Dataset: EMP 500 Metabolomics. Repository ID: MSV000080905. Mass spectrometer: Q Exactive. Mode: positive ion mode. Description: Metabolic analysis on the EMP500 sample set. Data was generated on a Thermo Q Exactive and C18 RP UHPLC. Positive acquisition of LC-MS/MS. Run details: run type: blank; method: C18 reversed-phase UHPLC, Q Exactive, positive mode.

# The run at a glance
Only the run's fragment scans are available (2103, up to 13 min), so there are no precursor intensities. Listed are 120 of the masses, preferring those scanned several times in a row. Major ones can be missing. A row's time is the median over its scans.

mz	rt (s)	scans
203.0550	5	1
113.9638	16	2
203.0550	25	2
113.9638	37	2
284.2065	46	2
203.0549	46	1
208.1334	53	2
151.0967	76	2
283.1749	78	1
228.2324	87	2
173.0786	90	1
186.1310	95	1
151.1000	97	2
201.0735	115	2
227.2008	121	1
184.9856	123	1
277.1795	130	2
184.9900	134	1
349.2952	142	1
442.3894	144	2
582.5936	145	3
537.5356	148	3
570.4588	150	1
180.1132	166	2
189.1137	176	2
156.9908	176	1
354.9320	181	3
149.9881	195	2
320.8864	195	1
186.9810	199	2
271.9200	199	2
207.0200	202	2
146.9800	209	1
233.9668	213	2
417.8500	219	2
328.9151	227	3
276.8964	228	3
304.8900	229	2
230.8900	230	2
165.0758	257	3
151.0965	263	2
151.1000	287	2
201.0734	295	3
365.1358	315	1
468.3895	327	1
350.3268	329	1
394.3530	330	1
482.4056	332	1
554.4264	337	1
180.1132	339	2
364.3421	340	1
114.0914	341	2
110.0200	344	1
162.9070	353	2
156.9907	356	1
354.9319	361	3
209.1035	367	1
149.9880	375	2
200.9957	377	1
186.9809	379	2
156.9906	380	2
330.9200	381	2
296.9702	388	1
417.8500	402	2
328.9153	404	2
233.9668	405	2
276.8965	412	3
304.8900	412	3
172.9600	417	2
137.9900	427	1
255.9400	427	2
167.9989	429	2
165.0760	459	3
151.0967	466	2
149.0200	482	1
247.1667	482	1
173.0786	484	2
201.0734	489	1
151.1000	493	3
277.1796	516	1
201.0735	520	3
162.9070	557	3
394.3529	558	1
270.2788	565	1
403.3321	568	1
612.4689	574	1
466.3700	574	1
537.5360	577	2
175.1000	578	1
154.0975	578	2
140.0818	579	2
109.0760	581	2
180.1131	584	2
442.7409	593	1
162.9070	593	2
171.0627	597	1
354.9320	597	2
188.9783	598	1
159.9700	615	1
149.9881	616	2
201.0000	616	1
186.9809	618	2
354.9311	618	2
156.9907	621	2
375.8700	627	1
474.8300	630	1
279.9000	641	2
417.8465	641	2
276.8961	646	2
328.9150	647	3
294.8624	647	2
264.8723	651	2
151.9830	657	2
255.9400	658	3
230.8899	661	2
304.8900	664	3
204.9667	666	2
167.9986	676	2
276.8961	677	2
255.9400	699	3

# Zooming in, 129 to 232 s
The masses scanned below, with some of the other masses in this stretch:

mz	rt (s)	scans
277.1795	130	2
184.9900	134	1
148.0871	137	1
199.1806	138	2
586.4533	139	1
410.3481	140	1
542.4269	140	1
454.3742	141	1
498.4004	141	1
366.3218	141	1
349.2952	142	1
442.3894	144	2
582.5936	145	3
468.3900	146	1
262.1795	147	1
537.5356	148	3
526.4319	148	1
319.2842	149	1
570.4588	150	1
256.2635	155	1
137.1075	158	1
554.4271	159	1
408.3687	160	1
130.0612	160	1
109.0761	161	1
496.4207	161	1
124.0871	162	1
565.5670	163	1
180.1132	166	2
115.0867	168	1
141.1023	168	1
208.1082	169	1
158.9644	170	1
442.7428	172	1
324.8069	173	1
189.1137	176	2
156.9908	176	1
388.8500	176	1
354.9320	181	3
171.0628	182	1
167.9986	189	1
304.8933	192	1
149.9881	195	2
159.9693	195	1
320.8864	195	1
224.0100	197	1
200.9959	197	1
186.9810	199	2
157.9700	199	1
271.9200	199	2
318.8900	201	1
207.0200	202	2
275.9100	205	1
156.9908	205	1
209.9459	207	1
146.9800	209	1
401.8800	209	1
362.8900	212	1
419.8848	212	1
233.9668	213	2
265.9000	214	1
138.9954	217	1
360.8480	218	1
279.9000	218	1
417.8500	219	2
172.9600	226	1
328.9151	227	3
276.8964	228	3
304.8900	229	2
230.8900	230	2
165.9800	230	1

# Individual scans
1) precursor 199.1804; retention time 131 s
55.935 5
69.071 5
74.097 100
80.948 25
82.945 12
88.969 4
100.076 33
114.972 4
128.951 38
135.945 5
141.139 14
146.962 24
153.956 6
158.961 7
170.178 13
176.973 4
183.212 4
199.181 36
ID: Tentative composition C11H23N2O+.
Chance of each structure for C11H22N2O [M+H]+:
  3-cyclohexyl-1,1-diethylurea, CCN(CC)C(=O)NC1CCCCC1, p=15%
  not listed, p=85%
Fragment ions:
  69.071 C5H9+ loss of C6H14N2O
  74.097 C4H12N+ loss of C7H11NO
  100.076 C5H10NO+ loss of C6H13N
  141.139 C8H17N2+ loss of C3H6O
  199.181 precursor

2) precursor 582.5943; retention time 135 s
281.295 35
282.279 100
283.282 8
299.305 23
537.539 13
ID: Likely N-[2-(hexadecanoylamino)ethyl]octadecanamide, CCCCCCCCCCCCCCCCCC(=O)NCCNC(=O)CCCCCCCCCCCCCCC or a close isomer (C36H72N2O2, [M+NH4]+).
Fragment ions:
  281.295 C18H37N2+
  282.279 C18H36NO+
  299.305 C18H39N2O+

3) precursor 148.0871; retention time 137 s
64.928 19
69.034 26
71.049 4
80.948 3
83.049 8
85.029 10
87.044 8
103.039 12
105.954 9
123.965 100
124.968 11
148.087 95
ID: Tentative composition C8H10N3+. The call may need more than this one scan. Some main peaks are unassigned, so the spectrum may be mixed.

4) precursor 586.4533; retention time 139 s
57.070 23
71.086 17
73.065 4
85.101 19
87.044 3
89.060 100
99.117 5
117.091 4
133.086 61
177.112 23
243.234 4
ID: [M+NH4]+ of C29H60O10; a weak lead is CCCCCCCCCCCOCCOCCOCCOCCOCCOCCOCCOCCOCCO or something close to it. Likely class: Organooxygen compounds.
Chance of each structure for C29H60O10 [M+NH4]+:
  CCCCCCCCCCCOCCOCCOCCOCCOCCOCCOCCOCCOCCO, p=35%
  not listed, p=65%
Fragment ions:
  57.070 C4H9+
  71.086 C5H11+
  85.101 C6H13+
  89.060 C4H9O2+
  99.117 C7H15+
  133.086 C6H13O3+
  177.112 C8H17O4+

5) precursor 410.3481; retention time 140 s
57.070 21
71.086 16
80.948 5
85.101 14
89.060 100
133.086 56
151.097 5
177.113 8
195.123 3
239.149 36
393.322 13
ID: [M+NH4]+ of C21H44O6; a weak lead is 2-[2-[2-[2-(2-undecoxyethoxy)ethoxy]ethoxy]ethoxy]ethanol, CCCCCCCCCCCOCCOCCOCCOCCOCCO or something close to it. Likely class: Organooxygen compounds.
Chance of each structure for C21H44O6 [M+NH4]+:
  2-[2-[2-[2-(2-undecoxyethoxy)ethoxy]ethoxy]ethoxy]ethanol, CCCCCCCCCCCOCCOCCOCCOCCOCCO, p=38%
  CC(C)CCCCCCCCOCCOCCOCCOCCOCCO, p=5%
  not listed, p=57%
Fragment ions:
  57.070 C4H9+
  71.086 C5H11+
  85.101 C6H13+
  151.097 C6H15O4+
  239.149 C10H23O6+ loss of C11H25N
  393.322 C21H45O6+ loss of NH3

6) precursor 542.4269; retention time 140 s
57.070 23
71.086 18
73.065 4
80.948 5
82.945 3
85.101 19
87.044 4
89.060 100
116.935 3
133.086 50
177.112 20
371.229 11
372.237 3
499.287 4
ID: [M+NH4]+ of C27H56O9; a weak lead is CCCCCCCCCCCOCCOCCOCCOCCOCCOCCOCCOCCO or something close to it. Likely class: Organooxygen compounds.
Chance of each structure for C27H56O9 [M+NH4]+:
  CCCCCCCCCCCOCCOCCOCCOCCOCCOCCOCCOCCO, p=36%
  not listed, p=64%
Fragment ions:
  57.070 C4H9+
  71.086 C5H11+
  85.101 C6H13+
  87.044 C4H7O2+
  89.060 C4H9O2+
  133.086 C6H13O3+
  177.112 C8H17O4+
  371.229 C16H35O9+ loss of C11H25N

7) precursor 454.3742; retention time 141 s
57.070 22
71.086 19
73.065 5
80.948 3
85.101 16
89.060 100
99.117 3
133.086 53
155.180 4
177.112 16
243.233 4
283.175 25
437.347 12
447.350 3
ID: [M+NH4]+ of C23H48O7; a weak lead is CCCCCCCCCCCOCCOCCOCCOCCOCCOCCO or something close to it.
Chance of each structure for C23H48O7 [M+NH4]+:
  CCCCCCCCCCCOCCOCCOCCOCCOCCOCCO, p=39%
  not listed, p=61%
Fragment ions:
  57.070 C4H9+
  71.086 C5H11+
  73.065 C4H9O+
  85.101 C6H13+
  89.060 C4H9O2+
  133.086 C6H13O3+
  177.112 C8H17O4+
  243.233 C15H31O2+
  283.175 C12H27O7+ loss of C11H25N
  437.347 C23H49O7+ loss of NH3

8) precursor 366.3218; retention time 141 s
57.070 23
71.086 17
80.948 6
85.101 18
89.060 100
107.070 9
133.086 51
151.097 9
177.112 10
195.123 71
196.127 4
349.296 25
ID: [M+NH4]+ of C19H40O5; a weak lead is 2-[2-[2-(2-undecoxyethoxy)ethoxy]ethoxy]ethanol, CCCCCCCCCCCOCCOCCOCCOCCO or something close to it. Likely class: Organooxygen compounds.
Chance of each structure for C19H40O5 [M+NH4]+:
  2-[2-[2-(2-undecoxyethoxy)ethoxy]ethoxy]ethanol, CCCCCCCCCCCOCCOCCOCCOCCO, p=33%
  not listed, p=67%
Fragment ions:
  57.070 C4H9+
  71.086 C5H11+
  85.101 C6H13+
  107.070 C4H11O3+
  151.097 C6H15O4+
  195.123 C8H19O5+ loss of C11H25N
  349.296 C19H41O5+ loss of NH3

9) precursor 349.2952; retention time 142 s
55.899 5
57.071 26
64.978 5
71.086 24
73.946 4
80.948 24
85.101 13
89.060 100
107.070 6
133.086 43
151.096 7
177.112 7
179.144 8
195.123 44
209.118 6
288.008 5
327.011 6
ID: Appears at about the same time as scan 8, and together they fit one molecule, C19H40O5, as [M+NH4]+ there and [M+H]+ here. That would make the ion C19H41O5+.
Fragment ions:
  57.071 C4H9+
  71.086 C5H11+
  85.101 C6H13+
  107.070 C4H11O3+
  151.096 C6H15O4+ loss of C13H26O
  179.144 C12H19O+
  195.123 C8H19O5+ loss of C11H22

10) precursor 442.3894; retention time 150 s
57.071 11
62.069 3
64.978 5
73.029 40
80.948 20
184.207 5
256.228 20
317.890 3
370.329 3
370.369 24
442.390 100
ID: Composition C26H52NO4+; not identified further.
Fragment ions:
  57.071 C4H9+
  73.029 C3H5O2+
  184.207 C12H26N+
  256.228 C15H30NO2+ loss of C11H22O2
  370.369 C23H48NO2+ loss of C3H4O2
  442.390 precursor

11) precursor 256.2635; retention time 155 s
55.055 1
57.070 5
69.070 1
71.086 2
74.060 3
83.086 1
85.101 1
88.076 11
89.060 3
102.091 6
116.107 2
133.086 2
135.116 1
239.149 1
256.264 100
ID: Level 2: Palmitamide | C16H33NO | [M+H]+ | CCCCCCCCCCCCCCCC(N)=O In shorthand, FA 16:0 amide. Chain isomers are possible. Class: Lipids and lipid-like molecules > Fatty Acyls.
Fragment ions:
  55.055 C4H7+
  57.070 C4H9+ loss of C12H25NO
  69.070 C5H9+ loss of C11H25NO
  71.086 C5H11+ loss of C11H23NO
  74.060 C3H8NO+ loss of C13H26
  83.086 C6H11+ loss of C10H23NO
  85.101 C6H13+ loss of C10H21NO
  88.076 C4H10NO+ loss of C12H24
  102.091 C5H12NO+ loss of C11H22
  116.107 C6H14NO+ loss of C10H20
  256.264 precursor

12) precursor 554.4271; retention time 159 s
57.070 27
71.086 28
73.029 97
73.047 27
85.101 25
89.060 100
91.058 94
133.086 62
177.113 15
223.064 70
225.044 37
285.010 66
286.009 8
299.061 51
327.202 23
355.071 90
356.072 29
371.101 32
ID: Composition C28H60NO9+; not identified further. A better scan would help confirm this.

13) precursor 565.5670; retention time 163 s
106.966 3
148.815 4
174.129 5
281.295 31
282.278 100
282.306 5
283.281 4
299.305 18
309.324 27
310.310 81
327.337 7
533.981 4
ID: [M+H]+ of C36H72N2O2; a weak lead is N-[2-(hexadecanoylamino)ethyl]octadecanamide, CCCCCCCCCCCCCCCCCC(=O)NCCNC(=O)CCCCCCCCCCCCCCC or something close to it. Likely class: Fatty Acyls.
Chance of each structure for C36H72N2O2 [M+H]+:
  N-[2-(hexadecanoylamino)ethyl]octadecanamide, CCCCCCCCCCCCCCCCCC(=O)NCCNC(=O)CCCCCCCCCCCCCCC, p=43%
  not listed, p=57%
Fragment ions:
  174.129 C12H16N+
  281.295 C18H37N2+
  282.278 C18H36NO+
  299.305 C18H39N2O+
  310.310 C20H40NO+
  327.337 C20H43N2O+

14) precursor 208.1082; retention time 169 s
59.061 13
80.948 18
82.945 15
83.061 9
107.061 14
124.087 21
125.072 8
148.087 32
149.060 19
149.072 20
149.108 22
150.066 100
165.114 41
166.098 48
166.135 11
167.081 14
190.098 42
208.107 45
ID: Likely formula C10H13N3O2 ([M+H]+, ion C10H14N3O2+).
Fragment ions:
  59.061 C2H7N2+ loss of C8H7NO2
  83.061 C4H7N2+ loss of C6H7NO2
  107.061 C6H7N2+ loss of C4H7NO2
  124.087 C6H10N3+ loss of C4H4O2
  125.072 C6H9N2O+ loss of C4H5NO
  148.087 C8H10N3+ loss of C2H4O2
  149.060 C9H9O2+ loss of CH5N3
  149.072 C8H9N2O+ loss of C2H5NO
  149.108 C9H13N2+ loss of CHNO2
  150.066 C7H8N3O+ loss of C3H6O
  166.098 C8H12N3O+ loss of C2H2O
  190.098 C10H12N3O+ loss of H2O
  208.107 precursor

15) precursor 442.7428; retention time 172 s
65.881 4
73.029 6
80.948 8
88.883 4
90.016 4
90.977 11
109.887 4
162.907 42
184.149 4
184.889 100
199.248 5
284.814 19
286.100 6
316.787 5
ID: Likely inorganic or metal-containing ion.

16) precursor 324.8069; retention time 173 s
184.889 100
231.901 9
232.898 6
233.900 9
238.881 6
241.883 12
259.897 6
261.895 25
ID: Likely inorganic or metal-containing ion.

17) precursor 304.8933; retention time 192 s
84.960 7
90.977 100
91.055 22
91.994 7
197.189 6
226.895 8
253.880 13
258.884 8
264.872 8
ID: Likely inorganic or metal-containing ion.

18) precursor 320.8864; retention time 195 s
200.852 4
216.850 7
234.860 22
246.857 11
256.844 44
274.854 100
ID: Likely inorganic or metal-containing ion.

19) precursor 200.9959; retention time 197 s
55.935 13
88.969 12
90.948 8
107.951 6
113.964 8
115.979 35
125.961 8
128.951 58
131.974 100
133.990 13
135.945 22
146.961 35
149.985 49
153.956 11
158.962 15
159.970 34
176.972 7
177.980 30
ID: Likely inorganic or metal-containing ion.

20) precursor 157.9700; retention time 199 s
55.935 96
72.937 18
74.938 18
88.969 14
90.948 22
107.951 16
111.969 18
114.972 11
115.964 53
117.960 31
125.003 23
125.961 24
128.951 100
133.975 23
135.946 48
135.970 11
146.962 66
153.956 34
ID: Likely inorganic or metal-containing ion.

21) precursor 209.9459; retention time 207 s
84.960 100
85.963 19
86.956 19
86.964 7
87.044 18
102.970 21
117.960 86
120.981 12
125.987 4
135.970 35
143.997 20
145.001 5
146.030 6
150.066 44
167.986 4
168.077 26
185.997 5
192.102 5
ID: Likely inorganic or metal-containing ion.

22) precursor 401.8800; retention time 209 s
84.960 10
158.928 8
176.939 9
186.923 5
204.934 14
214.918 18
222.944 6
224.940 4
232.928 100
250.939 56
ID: Likely inorganic or metal-containing ion.

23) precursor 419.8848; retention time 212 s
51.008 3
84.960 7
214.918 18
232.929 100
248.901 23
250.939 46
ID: Likely inorganic or metal-containing ion.

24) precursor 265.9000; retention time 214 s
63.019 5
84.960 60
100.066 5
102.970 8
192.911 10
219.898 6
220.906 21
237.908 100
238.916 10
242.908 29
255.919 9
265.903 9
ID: Likely inorganic or metal-containing ion.

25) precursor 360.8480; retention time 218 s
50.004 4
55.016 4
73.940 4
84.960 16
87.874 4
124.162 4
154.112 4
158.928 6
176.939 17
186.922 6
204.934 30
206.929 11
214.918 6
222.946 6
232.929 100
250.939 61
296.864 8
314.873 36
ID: Likely inorganic or metal-containing ion.

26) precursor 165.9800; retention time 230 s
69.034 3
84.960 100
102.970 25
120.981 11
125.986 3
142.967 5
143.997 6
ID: Likely inorganic or metal-containing ion.

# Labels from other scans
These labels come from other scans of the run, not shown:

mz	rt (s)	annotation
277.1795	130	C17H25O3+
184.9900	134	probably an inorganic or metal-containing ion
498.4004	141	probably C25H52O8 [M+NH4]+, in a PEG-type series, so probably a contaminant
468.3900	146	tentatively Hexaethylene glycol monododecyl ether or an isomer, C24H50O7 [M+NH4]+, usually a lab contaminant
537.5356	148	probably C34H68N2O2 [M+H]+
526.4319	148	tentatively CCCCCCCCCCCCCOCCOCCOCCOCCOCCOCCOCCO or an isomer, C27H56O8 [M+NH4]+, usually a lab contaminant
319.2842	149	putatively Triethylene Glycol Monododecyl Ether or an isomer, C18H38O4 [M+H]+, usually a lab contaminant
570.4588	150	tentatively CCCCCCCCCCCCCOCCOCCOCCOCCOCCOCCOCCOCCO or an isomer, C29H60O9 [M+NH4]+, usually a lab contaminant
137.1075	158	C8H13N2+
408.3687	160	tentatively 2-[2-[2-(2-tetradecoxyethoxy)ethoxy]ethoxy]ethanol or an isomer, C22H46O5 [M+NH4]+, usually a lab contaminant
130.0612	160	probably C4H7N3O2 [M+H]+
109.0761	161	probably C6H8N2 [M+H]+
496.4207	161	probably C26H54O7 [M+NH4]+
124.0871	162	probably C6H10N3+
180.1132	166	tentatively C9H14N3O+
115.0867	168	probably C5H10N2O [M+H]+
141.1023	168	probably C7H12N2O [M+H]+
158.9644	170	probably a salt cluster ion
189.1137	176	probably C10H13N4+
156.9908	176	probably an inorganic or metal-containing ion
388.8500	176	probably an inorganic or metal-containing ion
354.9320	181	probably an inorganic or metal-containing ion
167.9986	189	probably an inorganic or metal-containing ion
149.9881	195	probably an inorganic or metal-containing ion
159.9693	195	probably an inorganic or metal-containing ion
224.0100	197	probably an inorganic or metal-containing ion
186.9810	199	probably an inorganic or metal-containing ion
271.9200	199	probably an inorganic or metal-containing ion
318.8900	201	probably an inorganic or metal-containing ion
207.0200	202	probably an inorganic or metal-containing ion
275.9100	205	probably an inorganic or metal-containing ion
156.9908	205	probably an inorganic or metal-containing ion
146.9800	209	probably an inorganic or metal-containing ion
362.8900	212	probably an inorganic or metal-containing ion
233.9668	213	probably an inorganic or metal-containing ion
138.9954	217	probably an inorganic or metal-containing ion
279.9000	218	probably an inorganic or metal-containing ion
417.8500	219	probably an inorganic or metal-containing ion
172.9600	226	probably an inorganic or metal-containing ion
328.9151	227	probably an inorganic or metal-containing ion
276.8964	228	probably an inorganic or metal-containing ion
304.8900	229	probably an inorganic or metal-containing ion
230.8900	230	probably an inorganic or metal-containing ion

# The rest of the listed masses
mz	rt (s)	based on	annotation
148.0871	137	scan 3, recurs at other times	tentatively C8H10N3+ (the spectrum may be mixed) (perhaps background, or a peak's tail)
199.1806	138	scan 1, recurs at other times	tentatively C11H23N2O+ (perhaps background, or a peak's tail)
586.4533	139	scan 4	tentatively CCCCCCCCCCCOCCOCCOCCOCCOCCOCCOCCOCCOCCO or an isomer, C29H60O10 [M+NH4]+, usually a lab contaminant
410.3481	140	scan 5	tentatively 2-[2-[2-[2-(2-undecoxyethoxy)ethoxy]ethoxy]ethoxy]ethanol or an isomer, C21H44O6 [M+NH4]+, usually a lab contaminant
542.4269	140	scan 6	tentatively CCCCCCCCCCCOCCOCCOCCOCCOCCOCCOCCOCCO or an isomer, C27H56O9 [M+NH4]+, usually a lab contaminant
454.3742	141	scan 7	tentatively CCCCCCCCCCCOCCOCCOCCOCCOCCOCCO or an isomer, C23H48O7 [M+NH4]+, usually a lab contaminant
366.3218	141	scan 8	tentatively 2-[2-[2-(2-undecoxyethoxy)ethoxy]ethoxy]ethanol or an isomer, C19H40O5 [M+NH4]+, usually a lab contaminant
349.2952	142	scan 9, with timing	probably [M+H]+ of the molecule that gives 366.3218 (C19H40O5), usually a lab contaminant
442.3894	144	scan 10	C26H52NO4+
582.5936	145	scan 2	likely N-[2-(hexadecanoylamino)ethyl]octadecanamide or an isomer, C36H72N2O2 [M+NH4]+, usually a lab contaminant
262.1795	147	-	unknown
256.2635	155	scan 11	putatively Palmitamide or an isomer, C16H33NO [M+H]+, usually a lab contaminant
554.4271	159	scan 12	probably C28H60NO9+, in a PEG-type series, so probably a contaminant
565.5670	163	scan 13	tentatively N-[2-(hexadecanoylamino)ethyl]octadecanamide or an isomer, C36H72N2O2 [M+H]+, usually a lab contaminant
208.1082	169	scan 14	probably C10H13N3O2 [M+H]+
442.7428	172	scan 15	probably an inorganic or metal-containing ion
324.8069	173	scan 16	probably an inorganic or metal-containing ion
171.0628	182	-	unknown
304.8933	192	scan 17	probably an inorganic or metal-containing ion
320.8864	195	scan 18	probably an inorganic or metal-containing ion
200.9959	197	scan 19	probably an inorganic or metal-containing ion
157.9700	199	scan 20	probably an inorganic or metal-containing ion
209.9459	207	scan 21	probably an inorganic or metal-containing ion
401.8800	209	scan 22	probably an inorganic or metal-containing ion
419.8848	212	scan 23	probably an inorganic or metal-containing ion
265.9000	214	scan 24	probably an inorganic or metal-containing ion
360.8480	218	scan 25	probably an inorganic or metal-containing ion
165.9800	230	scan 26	probably an inorganic or metal-containing ion

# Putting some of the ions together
- At 141 s, 2 masses probably come from one molecule, tentatively 2-[2-[2-(2-undecoxyethoxy)ethoxy]ethoxy]ethanol or an isomer (C19H40O5), usually a lab contaminant: 366.3218 [M+NH4]+ and 349.2952 [M+H]+.